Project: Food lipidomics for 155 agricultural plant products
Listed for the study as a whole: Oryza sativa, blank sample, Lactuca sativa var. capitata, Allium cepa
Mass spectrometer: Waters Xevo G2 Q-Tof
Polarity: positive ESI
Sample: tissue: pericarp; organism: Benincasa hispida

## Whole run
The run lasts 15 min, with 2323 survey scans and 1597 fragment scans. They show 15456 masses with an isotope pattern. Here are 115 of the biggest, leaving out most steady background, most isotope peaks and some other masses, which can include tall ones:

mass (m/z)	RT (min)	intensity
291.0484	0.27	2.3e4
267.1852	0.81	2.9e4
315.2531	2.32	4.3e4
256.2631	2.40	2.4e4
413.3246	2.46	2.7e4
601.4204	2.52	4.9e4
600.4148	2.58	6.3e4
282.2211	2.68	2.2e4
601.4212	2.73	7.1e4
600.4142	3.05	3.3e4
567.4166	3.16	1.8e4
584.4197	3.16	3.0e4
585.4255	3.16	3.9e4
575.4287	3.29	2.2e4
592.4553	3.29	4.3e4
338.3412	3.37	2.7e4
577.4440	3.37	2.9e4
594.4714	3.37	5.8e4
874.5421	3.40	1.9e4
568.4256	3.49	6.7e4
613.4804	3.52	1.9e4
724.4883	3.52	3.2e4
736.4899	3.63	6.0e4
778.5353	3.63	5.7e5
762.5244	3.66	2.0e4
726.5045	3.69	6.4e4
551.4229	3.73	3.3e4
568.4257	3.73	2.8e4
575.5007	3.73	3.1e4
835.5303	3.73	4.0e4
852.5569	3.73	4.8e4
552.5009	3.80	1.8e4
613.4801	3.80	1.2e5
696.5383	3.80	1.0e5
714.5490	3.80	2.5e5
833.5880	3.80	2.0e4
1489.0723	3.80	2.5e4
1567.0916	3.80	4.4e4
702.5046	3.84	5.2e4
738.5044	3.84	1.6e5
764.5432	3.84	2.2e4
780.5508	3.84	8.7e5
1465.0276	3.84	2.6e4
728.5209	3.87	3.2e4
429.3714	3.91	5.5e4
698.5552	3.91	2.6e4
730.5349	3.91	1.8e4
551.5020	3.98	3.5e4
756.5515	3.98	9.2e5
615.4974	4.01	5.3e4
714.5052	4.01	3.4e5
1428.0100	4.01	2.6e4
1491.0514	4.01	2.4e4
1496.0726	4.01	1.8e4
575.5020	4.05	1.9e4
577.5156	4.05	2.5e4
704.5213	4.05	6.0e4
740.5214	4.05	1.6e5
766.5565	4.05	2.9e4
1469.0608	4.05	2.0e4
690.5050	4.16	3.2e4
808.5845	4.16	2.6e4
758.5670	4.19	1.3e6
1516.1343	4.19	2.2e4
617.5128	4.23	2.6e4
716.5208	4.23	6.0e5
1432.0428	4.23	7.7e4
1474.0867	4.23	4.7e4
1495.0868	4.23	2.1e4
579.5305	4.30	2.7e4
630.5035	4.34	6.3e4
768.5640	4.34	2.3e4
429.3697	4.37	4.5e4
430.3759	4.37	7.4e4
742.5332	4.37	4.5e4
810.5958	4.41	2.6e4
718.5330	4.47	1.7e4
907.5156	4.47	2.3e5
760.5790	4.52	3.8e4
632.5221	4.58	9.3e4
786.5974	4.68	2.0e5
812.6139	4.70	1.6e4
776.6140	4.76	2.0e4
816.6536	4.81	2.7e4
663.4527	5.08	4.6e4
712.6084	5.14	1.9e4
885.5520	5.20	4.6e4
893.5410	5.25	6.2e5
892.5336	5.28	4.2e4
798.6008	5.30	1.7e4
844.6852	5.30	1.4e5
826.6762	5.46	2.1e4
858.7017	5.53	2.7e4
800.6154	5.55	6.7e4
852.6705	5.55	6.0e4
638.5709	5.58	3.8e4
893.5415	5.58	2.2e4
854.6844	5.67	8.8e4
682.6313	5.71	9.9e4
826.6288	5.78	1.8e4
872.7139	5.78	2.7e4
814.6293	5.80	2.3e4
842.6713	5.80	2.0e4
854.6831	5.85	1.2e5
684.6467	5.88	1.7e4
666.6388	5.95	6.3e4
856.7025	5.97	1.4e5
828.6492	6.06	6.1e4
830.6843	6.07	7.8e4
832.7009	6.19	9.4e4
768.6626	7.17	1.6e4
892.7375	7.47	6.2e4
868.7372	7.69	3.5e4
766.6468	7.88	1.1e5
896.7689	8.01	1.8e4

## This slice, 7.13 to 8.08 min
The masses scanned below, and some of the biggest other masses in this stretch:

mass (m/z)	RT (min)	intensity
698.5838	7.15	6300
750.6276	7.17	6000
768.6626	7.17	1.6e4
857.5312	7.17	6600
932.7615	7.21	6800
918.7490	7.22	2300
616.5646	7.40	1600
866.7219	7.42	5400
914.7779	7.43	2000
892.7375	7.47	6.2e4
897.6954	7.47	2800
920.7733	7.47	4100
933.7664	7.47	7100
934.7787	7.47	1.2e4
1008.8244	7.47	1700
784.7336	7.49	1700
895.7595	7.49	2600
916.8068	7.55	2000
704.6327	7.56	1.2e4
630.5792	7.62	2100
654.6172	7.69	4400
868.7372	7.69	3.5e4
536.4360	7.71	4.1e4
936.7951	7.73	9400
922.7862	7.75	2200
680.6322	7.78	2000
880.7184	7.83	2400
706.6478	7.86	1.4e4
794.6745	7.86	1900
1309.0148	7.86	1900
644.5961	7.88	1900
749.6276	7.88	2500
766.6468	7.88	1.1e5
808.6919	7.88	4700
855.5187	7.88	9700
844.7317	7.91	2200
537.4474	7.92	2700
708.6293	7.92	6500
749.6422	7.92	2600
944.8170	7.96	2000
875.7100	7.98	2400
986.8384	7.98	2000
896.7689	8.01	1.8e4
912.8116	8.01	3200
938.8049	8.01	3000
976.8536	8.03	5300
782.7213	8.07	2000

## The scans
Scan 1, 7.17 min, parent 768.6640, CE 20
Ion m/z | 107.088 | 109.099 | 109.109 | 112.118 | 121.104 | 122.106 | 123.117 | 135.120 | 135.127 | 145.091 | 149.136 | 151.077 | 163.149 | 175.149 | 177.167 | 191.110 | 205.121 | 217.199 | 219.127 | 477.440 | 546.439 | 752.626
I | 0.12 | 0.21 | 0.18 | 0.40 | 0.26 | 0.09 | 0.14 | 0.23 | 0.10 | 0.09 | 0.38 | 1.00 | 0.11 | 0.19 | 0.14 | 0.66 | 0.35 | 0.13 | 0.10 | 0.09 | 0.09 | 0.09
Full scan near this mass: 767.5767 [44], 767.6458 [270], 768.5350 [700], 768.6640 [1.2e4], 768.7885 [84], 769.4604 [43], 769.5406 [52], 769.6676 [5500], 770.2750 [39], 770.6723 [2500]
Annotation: Ion formula C53H86NO2+; adduct and structure open. This scan alone may not settle the call. Much of the strong signal is not assigned to this ion.

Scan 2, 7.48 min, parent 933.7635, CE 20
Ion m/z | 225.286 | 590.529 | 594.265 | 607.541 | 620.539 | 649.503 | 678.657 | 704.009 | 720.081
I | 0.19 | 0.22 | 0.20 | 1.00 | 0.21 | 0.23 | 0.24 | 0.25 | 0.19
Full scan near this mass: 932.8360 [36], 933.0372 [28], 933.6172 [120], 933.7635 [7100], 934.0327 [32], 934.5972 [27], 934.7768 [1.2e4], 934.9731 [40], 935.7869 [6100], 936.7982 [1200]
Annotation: Ion formula C59H101N2O6+; adduct and structure open. This ion alone may not settle the call.
Peaks:
- 620.539 C42H70NO2+
- 678.657 C47H84NO+

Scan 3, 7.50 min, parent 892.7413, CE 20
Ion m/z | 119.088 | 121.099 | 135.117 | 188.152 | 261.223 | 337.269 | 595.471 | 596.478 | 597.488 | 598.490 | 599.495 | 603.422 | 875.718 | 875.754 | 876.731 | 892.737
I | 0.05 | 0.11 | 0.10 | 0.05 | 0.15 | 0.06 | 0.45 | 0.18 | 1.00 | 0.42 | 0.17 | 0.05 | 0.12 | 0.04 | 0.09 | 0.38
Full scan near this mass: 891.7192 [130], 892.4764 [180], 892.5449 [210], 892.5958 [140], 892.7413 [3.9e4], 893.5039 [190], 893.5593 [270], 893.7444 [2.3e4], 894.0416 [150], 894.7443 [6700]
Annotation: triacylglycerol; TG 54:8; C57H94O6; [M+NH4]+. Sum composition; the individual chains are not resolved.
Peaks:
- 135.117 C10H15+
- 261.223 C18H29O+
- 595.471 C39H63O4+
- 597.488 C39H65O4+
- 875.718 C57H95O6+
- 892.737 C57H98NO6+ (precursor)

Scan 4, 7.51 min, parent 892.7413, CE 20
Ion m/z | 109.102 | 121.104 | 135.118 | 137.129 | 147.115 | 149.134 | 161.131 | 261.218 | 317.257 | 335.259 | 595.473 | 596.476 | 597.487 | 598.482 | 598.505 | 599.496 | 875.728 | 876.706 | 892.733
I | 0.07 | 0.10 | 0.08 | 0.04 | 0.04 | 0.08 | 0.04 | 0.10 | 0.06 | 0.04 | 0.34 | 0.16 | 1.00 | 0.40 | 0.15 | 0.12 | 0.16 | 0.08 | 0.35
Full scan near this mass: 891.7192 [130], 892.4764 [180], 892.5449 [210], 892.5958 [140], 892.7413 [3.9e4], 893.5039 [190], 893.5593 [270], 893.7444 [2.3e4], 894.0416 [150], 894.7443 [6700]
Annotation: Ion formula C57H98NO6+; adduct and structure open. Class: Glycerolipids.
Peaks:
- 109.102 C8H13+
- 135.118 C10H15+
- 147.115 C11H15+
- 149.134 C11H17+
- 161.131 C12H17+
- 335.259 C21H35O3+
- 595.473 C39H63O4+
- 597.487 C39H65O4+
- 598.482 C38H64NO4+
- 598.505 C35H68NO6+
- 876.706 C56H94NO6+
- 892.733 C57H98NO6+ (precursor)

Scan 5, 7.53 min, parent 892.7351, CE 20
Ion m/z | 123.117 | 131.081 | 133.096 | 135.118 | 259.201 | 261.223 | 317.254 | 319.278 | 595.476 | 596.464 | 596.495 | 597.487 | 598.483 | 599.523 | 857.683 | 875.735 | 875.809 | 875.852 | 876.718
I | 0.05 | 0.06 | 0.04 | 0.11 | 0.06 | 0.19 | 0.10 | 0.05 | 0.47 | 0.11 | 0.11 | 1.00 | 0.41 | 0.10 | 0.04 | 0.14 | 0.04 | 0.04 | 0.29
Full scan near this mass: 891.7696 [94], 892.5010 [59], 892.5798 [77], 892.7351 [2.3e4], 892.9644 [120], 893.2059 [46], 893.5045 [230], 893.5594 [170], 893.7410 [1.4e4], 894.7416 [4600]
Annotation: Ion formula C57H98NO6+; adduct and structure open.
Peaks:
- 123.117 C9H15+
- 135.118 C10H15+
- 261.223 C18H29O+
- 595.476 C39H63O4+
- 596.464 C38H62NO4+
- 597.487 C39H65O4+
- 598.483 C38H64NO4+

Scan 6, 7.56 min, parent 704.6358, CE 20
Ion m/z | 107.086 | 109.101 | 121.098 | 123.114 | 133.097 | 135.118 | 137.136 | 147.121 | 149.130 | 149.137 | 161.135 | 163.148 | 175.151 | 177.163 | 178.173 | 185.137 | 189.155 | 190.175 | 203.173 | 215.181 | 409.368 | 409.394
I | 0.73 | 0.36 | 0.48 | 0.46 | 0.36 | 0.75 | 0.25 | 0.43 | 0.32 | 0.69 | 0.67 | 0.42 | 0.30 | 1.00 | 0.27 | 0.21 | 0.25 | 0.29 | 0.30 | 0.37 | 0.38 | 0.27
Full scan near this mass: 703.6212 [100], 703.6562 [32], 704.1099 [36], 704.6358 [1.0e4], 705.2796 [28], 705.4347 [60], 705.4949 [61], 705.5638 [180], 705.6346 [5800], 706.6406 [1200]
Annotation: Ion formula probably C48H82NO2+. Much of the strong signal is not assigned to this ion.

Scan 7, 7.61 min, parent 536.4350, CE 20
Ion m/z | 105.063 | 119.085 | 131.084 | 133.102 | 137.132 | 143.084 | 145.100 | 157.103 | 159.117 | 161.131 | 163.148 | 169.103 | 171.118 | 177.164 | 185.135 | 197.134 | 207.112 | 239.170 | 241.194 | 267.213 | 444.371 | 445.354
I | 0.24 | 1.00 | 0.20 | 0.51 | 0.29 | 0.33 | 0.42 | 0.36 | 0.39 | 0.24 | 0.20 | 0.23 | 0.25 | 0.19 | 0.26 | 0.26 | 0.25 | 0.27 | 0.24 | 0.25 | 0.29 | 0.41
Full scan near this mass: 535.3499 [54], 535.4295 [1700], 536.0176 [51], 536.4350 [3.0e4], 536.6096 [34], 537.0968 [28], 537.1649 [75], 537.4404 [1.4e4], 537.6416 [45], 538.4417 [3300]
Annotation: The ion is best explained as C40H56+.
Peaks:
- 119.085 C9H11+
- 131.084 C10H11+
- 133.102 C10H13+
- 137.132 C10H17+
- 143.084 C11H11+
- 145.100 C11H13+
- 159.117 C12H15+
- 161.131 C12H17+
- 163.148 C12H19+
- 169.103 C13H13+
- 171.118 C13H15+
- 177.164 C13H21+
- 197.134 C15H17+
- 241.194 C18H25+
- 267.213 C20H27+

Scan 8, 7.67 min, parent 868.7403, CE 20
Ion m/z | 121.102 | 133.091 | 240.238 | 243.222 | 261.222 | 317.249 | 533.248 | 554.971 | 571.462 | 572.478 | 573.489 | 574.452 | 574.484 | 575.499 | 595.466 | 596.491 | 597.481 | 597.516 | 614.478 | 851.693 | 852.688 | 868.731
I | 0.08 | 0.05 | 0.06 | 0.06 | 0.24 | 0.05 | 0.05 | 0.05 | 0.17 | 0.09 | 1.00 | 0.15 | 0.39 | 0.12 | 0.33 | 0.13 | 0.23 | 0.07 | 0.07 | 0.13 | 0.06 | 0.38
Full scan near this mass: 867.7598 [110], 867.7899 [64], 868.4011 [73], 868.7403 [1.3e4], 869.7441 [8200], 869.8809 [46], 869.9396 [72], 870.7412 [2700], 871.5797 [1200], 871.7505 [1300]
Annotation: Ion formula C55H98NO6+; adduct and structure open.
Peaks:
- 121.102 C9H13+
- 261.222 C18H29O+
- 317.249 C21H33O2+
- 573.489 C37H65O4+
- 574.452 C35H60NO5+
- 574.484 C36H64NO4+
- 575.499 C37H67O4+
- 595.466 C39H63O4+
- 596.491 C35H66NO6+
- 597.481 C39H65O4+
- 597.516 C36H69O6+
- 614.478 C38H64NO5+
- 868.731 C55H98NO6+ (precursor)

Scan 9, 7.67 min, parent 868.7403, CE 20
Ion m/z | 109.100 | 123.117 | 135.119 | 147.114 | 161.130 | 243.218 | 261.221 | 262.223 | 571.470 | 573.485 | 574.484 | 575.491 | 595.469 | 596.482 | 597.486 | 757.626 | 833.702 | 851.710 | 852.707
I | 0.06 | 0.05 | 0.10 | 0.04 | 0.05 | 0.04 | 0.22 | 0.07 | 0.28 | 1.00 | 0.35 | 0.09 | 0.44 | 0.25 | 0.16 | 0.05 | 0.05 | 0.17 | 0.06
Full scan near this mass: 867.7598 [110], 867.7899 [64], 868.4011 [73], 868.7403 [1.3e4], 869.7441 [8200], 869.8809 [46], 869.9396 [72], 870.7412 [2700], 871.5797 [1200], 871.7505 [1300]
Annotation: Ion formula C55H98NO6+; adduct and structure open. Class: Glycerolipids.
Peaks:
- 109.100 C8H13+
- 123.117 C9H15+
- 261.221 C18H29O+
- 571.470 C37H63O4+
- 573.485 C37H65O4+
- 574.484 C36H64NO4+
- 595.469 C39H63O4+
- 597.486 C39H65O4+
- 757.626 C48H85O6+
- 833.702 C55H93O5+
- 851.710 C55H95O6+
- 852.707 C54H94NO6+

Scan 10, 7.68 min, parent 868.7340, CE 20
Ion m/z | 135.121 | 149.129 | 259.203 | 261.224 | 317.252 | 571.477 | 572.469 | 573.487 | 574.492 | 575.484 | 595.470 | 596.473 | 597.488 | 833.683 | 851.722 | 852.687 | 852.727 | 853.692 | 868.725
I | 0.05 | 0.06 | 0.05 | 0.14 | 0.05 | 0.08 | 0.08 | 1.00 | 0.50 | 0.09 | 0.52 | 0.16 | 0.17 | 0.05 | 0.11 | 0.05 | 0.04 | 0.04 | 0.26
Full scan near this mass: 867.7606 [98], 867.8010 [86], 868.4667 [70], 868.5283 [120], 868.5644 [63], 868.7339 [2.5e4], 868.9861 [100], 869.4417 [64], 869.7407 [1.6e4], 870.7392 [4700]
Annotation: Level 3: TG 52:6 | C55H94O6 | [M+NH4]+. Sum composition; the individual chains are not resolved.
Peaks:
- 259.203 C18H27O+
- 261.224 C18H29O+
- 571.477 C37H63O4+
- 572.469 C36H62NO4+
- 573.487 C37H65O4+
- 595.470 C39H63O4+
- 597.488 C39H65O4+
- 851.722 C55H95O6+

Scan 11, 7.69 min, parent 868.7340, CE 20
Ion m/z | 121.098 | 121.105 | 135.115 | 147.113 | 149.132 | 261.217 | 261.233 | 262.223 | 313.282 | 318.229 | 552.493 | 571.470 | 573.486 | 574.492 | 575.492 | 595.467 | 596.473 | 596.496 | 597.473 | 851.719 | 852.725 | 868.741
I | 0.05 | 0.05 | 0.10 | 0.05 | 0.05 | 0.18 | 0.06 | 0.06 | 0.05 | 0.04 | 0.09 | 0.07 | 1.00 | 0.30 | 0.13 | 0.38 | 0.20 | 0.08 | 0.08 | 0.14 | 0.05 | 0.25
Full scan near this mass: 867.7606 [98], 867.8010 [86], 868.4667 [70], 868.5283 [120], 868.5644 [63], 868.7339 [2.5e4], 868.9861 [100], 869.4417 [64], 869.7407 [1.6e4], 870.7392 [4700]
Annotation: [M+NH4]+ of TG 52:6, C55H94O6 (rule-based lipid annotation).
Peaks:
- 135.115 C10H15+
- 149.132 C11H17+
- 318.229 C16H32NO5+
- 552.493 C34H66NO4+
- 571.470 C37H63O4+
- 573.486 C37H65O4+
- 595.467 C39H63O4+
- 596.473 C38H62NO4+
- 851.719 C55H95O6+
- 868.741 C55H98NO6+ (precursor)

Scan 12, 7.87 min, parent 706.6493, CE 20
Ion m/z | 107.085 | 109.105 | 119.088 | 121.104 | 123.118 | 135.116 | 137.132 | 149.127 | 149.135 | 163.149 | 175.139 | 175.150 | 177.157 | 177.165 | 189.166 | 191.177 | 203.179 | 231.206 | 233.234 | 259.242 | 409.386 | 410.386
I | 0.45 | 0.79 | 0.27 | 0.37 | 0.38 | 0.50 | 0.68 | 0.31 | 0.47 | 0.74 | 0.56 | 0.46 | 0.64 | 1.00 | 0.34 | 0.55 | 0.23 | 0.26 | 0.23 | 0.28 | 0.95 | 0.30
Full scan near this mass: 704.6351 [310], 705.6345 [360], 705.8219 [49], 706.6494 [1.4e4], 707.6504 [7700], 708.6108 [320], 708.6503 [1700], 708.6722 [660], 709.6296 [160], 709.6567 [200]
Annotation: Ion formula probably C48H84NO2+.
Peaks:
- 107.085 C8H11+
- 123.118 C9H15+
- 135.116 C10H15+
- 137.132 C10H17+
- 163.149 C12H19+
- 175.150 C13H19+
- 177.165 C13H21+
- 191.177 C14H23+
- 203.179 C15H23+
- 259.242 C19H31+
- 409.386 C30H49+

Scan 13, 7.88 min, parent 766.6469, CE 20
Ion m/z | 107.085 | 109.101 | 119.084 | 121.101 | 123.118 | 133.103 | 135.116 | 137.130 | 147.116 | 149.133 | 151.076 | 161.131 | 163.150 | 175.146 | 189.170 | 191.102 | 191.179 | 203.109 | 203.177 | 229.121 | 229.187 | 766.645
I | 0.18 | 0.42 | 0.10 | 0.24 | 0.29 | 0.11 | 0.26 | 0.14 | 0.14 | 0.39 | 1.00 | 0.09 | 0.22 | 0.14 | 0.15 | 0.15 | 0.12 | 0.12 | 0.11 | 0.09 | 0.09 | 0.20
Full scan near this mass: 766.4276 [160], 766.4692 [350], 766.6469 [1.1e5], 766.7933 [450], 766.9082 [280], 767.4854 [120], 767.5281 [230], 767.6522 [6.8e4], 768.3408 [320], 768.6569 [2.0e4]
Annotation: C53H84NO2+; most likely C53H80O2 as [M+NH4]+. No structure assigned.
Peaks:
- 107.085 C8H11+
- 109.101 C8H13+
- 121.101 C9H13+
- 123.118 C9H15+
- 133.103 C10H13+
- 135.116 C10H15+
- 147.116 C11H15+
- 149.133 C11H17+
- 151.076 C9H11O2+
- 161.131 C12H17+
- 163.150 C12H19+
- 175.146 C13H19+
- 191.179 C14H23+
- 229.121 C15H17O2+
- 766.645 C53H84NO2+ (precursor)
Chance of each structure for C53H80O2 [M+NH4]+:
- Plastoquinone, CC(C)=CCCC(C)=CCCC(C)=CCCC(C)=CCCC(C)=CCCC(C)=CCCC(C)=CCCC(C)=CCCC(C)=CCC1=CC(=O)C(C)=C(C)C1=O, p=0.46
- CC(C)=CCCC(C)=CCCC(C)=CCCC(C)=CCCC(C)=CCCC=C(C)CCC(C)=CCCC(C)=CCCC(C)=CCC1=CC(=O)C(C)=C(C)C1=O, p=0.04
- something else, p=0.50

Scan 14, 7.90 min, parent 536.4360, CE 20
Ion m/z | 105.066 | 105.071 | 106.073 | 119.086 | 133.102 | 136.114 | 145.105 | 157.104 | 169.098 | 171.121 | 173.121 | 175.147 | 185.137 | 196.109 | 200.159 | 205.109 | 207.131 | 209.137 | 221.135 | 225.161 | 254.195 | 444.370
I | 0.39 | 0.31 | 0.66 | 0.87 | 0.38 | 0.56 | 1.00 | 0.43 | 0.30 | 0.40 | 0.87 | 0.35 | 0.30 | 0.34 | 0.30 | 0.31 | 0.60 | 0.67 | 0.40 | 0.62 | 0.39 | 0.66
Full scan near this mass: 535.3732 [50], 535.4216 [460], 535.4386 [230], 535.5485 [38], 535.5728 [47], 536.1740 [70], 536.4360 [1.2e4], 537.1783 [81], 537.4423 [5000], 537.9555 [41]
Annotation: No confident formula. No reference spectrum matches.

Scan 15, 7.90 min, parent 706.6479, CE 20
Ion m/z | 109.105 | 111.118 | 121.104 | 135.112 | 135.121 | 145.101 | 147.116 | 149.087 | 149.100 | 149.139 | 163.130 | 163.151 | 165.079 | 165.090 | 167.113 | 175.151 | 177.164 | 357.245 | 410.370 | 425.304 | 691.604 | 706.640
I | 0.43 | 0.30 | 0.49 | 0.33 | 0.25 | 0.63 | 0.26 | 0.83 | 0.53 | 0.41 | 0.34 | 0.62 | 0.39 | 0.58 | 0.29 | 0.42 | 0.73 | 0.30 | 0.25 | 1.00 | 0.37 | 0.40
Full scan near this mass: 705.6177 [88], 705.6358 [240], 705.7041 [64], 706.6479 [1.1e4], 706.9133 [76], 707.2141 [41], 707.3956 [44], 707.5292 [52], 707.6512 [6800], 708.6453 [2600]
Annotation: Ion formula probably C48H84NO2+. Much of the strong signal is not assigned to this ion.

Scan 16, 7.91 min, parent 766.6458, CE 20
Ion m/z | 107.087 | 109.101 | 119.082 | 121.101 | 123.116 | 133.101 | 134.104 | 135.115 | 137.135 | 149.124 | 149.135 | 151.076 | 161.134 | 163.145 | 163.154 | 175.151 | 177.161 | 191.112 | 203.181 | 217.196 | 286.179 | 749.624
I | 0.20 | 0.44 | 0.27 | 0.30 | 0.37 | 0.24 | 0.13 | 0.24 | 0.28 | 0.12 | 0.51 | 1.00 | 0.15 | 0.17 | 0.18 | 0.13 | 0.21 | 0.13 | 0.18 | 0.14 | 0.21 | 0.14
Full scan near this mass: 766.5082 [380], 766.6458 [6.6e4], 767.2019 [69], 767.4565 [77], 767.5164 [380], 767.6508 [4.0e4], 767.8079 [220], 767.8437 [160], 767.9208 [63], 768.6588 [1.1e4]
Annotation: Ion formula probably C53H84NO2+.
Peaks:
- 109.101 C8H13+
- 121.101 C9H13+
- 123.116 C9H15+
- 133.101 C10H13+
- 135.115 C10H15+
- 151.076 C9H11O2+
- 161.134 C12H17+
- 203.181 C15H23+
- 217.196 C16H25+
- 286.179 C18H24NO2+
- 749.624 C53H81O2+

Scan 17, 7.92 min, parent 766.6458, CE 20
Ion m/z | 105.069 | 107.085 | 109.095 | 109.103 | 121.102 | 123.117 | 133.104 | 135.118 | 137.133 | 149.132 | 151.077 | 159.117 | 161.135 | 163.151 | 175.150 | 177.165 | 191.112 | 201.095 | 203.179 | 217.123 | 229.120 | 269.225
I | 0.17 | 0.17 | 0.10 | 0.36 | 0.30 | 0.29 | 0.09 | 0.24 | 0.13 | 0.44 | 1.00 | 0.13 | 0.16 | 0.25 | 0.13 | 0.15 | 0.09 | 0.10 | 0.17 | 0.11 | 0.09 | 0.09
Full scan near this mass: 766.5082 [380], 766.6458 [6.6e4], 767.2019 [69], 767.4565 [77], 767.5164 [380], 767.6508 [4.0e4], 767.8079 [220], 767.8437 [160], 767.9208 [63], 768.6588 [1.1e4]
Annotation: C53H84NO2+; most likely C53H80O2 as [M+NH4]+. No structure assigned.
Peaks:
- 105.069 C8H9+
- 107.085 C8H11+
- 109.103 C8H13+
- 121.102 C9H13+
- 123.117 C9H15+
- 135.118 C10H15+
- 137.133 C10H17+
- 149.132 C11H17+
- 151.077 C9H11O2+
- 159.117 C12H15+
- 177.165 C13H21+
- 203.179 C15H23+
- 217.123 C14H17O2+
- 229.120 C15H17O2+
- 269.225 C20H29+
Chance of each structure for C53H80O2 [M+NH4]+:
- Plastoquinone, CC(C)=CCCC(C)=CCCC(C)=CCCC(C)=CCCC(C)=CCCC(C)=CCCC(C)=CCCC(C)=CCCC(C)=CCC1=CC(=O)C(C)=C(C)C1=O, p=0.46
- CC(C)=CCCC(C)=CCCC(C)=CCCC(C)=CCCC(C)=CCCC=C(C)CCC(C)=CCCC(C)=CCCC(C)=CCC1=CC(=O)C(C)=C(C)C1=O, p=0.04
- something else, p=0.50

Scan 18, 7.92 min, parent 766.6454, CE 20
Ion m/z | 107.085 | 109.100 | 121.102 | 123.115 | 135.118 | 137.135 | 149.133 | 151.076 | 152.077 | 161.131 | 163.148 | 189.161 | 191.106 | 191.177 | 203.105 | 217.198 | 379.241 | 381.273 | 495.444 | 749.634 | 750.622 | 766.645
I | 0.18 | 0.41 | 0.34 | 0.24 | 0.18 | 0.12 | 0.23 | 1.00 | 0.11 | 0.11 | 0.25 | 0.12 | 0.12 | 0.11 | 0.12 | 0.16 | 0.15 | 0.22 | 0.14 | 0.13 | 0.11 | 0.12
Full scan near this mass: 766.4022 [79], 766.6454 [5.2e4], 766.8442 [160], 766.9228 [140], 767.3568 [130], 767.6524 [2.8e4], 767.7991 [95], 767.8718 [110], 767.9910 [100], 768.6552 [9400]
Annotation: C53H84NO2+; most likely C53H80O2 as [M+NH4]+. No structure assigned. This scan alone may not settle the call.
Peaks:
- 107.085 C8H11+
- 109.100 C8H13+
- 121.102 C9H13+
- 123.115 C9H15+
- 135.118 C10H15+
- 149.133 C11H17+
- 151.076 C9H11O2+
- 161.131 C12H17+
- 163.148 C12H19+
- 191.106 C12H15O2+
- 203.105 C13H15O2+
- 379.241 C29H31+
- 750.622 C52H80NO2+
- 766.645 C53H84NO2+ (precursor)
Chance of each structure for C53H80O2 [M+NH4]+:
- Plastoquinone, CC(C)=CCCC(C)=CCCC(C)=CCCC(C)=CCCC(C)=CCCC(C)=CCCC(C)=CCCC(C)=CCCC(C)=CCC1=CC(=O)C(C)=C(C)C1=O, p=0.33
- CC(C)=CCCC(C)=CCCC(C)=CCCC(C)=CCCC(C)=CCCC=C(C)CCC(C)=CCCC(C)=CCCC(C)=CCC1=CC(=O)C(C)=C(C)C1=O, p=0.03
- something else, p=0.64

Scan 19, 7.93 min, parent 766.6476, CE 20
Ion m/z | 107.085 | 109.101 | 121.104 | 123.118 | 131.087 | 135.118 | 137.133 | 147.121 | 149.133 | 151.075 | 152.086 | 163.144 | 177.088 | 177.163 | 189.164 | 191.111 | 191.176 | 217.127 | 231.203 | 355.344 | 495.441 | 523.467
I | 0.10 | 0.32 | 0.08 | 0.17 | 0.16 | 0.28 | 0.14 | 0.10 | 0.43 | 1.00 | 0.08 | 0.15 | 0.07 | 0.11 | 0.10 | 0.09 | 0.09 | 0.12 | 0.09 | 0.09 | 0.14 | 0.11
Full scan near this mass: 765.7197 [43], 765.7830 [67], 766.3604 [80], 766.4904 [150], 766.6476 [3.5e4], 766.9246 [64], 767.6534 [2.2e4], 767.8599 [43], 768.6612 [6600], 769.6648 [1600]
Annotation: C53H84NO2+; most likely C53H80O2 as [M+NH4]+. No structure assigned. This scan alone may not settle the call.
Peaks:
- 107.085 C8H11+
- 109.101 C8H13+
- 123.118 C9H15+
- 131.087 C10H11+
- 135.118 C10H15+
- 137.133 C10H17+
- 149.133 C11H17+
- 151.075 C9H11O2+
- 177.163 C13H21+
- 189.164 C14H21+
Chance of each structure for C53H80O2 [M+NH4]+:
- Plastoquinone, CC(C)=CCCC(C)=CCCC(C)=CCCC(C)=CCCC(C)=CCCC(C)=CCCC(C)=CCCC(C)=CCCC(C)=CCC1=CC(=O)C(C)=C(C)C1=O, p=0.33
- CC(C)=CCCC(C)=CCCC(C)=CCCC(C)=CCCC(C)=CCCC=C(C)CCC(C)=CCCC(C)=CCCC(C)=CCC1=CC(=O)C(C)=C(C)C1=O, p=0.03
- something else, p=0.64

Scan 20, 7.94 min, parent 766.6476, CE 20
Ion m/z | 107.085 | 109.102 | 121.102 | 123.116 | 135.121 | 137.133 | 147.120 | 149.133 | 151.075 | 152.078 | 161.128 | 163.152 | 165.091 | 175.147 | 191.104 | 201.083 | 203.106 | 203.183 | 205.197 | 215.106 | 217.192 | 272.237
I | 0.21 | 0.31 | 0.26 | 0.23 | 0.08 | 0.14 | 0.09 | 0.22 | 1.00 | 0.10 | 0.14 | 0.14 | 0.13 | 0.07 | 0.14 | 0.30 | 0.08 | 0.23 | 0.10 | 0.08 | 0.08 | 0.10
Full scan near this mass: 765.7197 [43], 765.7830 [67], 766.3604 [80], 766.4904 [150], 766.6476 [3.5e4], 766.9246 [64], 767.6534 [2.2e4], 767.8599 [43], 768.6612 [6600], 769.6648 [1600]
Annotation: C53H84NO2+; most likely C53H80O2 as [M+NH4]+. No structure assigned. This scan alone may not settle the call.
Peaks:
- 107.085 C8H11+
- 109.102 C8H13+
- 121.102 C9H13+
- 123.116 C9H15+
- 137.133 C10H17+
- 149.133 C11H17+
- 151.075 C9H11O2+
- 165.091 C10H13O2+
- 175.147 C13H19+
- 203.106 C13H15O2+
- 205.197 C15H25+
- 215.106 C14H15O2+
- 272.237 C19H30N+
Chance of each structure for C53H80O2 [M+NH4]+:
- Plastoquinone, CC(C)=CCCC(C)=CCCC(C)=CCCC(C)=CCCC(C)=CCCC(C)=CCCC(C)=CCCC(C)=CCCC(C)=CCC1=CC(=O)C(C)=C(C)C1=O, p=0.33
- CC(C)=CCCC(C)=CCCC(C)=CCCC(C)=CCCC(C)=CCCC=C(C)CCC(C)=CCCC(C)=CCCC(C)=CCC1=CC(=O)C(C)=C(C)C1=O, p=0.03
- something else, p=0.64

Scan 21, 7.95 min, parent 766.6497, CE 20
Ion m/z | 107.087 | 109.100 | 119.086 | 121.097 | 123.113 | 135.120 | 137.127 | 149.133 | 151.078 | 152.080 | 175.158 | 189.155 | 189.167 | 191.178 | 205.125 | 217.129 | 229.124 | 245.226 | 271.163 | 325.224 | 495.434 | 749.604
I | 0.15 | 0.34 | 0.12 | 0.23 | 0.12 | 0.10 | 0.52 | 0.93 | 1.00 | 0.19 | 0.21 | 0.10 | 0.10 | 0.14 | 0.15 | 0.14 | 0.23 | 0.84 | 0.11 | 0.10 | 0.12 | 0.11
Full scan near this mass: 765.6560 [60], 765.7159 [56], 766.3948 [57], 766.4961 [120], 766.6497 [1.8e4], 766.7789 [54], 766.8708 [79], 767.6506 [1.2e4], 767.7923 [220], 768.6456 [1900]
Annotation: Ion formula probably C53H84NO2+. This scan alone may not settle the call.

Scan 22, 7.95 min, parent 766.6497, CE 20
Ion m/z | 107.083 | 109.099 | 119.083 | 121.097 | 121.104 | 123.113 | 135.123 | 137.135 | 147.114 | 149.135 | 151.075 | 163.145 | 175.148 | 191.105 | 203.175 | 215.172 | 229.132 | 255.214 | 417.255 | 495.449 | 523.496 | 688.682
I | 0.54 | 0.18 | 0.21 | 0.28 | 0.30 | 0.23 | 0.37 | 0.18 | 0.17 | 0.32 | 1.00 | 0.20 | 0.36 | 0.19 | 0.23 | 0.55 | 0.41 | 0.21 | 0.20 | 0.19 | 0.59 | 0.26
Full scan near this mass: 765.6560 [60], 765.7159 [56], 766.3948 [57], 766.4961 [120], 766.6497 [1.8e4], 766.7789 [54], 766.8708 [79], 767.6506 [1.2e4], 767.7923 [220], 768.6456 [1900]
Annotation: Ion formula probably C53H84NO2+. This scan alone may not settle the call. Much of the strong signal is not assigned to this ion.

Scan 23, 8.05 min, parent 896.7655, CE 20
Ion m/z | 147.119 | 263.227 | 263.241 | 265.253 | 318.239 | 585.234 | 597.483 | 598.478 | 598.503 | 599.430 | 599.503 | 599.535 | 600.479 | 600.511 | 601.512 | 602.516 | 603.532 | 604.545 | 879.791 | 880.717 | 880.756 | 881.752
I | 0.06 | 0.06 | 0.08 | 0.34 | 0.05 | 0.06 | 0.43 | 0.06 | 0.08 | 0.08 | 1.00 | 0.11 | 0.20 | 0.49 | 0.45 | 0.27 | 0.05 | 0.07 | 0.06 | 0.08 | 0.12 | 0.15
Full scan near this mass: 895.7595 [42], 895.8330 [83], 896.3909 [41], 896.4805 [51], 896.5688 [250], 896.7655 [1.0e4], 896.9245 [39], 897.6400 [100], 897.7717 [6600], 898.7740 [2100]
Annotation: Ion formula C57H102NO6+; adduct and structure open. Class: Glycerolipids. This scan alone may not settle the call.
Peaks:
- 147.119 C11H15+
- 265.253 C18H33O+
- 597.483 C39H65O4+
- 598.478 C38H64NO4+
- 598.503 C35H68NO6+
- 599.430 C37H59O6+
- 599.503 C39H67O4+
- 599.535 C40H71O3+
- 602.516 C38H68NO4+
- 603.532 C39H71O4+

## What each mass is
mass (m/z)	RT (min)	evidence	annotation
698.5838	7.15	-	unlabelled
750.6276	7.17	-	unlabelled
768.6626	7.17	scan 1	probably C53H86NO2+ (the spectrum may be mixed)
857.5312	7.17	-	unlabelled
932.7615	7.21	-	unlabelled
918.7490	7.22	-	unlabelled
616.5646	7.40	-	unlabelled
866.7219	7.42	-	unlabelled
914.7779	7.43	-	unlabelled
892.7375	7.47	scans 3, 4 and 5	TG 54:8, C57H94O6 [M+NH4]+
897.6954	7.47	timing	probably [M+Na]+ of the molecule that gives 892.7375 (TG 54:8)
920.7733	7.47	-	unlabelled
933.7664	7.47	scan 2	probably C59H101N2O6+
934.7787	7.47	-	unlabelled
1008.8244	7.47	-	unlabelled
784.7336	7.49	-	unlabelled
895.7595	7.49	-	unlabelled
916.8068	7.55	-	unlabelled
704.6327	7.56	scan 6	tentatively C48H82NO2+ (the spectrum may be mixed)
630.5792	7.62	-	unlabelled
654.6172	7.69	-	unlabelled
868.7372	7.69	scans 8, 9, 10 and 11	TG 52:6, C55H94O6 [M+NH4]+
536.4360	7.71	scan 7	C40H56+
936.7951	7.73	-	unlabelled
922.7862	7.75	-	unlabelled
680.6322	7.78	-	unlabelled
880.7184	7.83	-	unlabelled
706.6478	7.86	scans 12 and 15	tentatively C48H84NO2+
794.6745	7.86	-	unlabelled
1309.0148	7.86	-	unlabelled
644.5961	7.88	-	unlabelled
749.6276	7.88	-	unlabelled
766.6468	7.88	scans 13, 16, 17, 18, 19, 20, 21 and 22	probably C53H80O2 [M+NH4]+
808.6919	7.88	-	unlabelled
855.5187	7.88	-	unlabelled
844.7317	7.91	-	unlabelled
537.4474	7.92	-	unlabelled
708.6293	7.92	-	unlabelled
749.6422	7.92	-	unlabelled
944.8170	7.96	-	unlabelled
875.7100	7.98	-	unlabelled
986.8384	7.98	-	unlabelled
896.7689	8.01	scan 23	probably C57H102NO6+
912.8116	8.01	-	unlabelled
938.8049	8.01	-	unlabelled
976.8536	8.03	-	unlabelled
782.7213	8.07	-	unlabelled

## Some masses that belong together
- At 7.47 min, 2 masses probably come from one molecule, TG 54:8 (C57H94O6): 892.7375 [M+NH4]+ and 897.6954 [M+Na]+.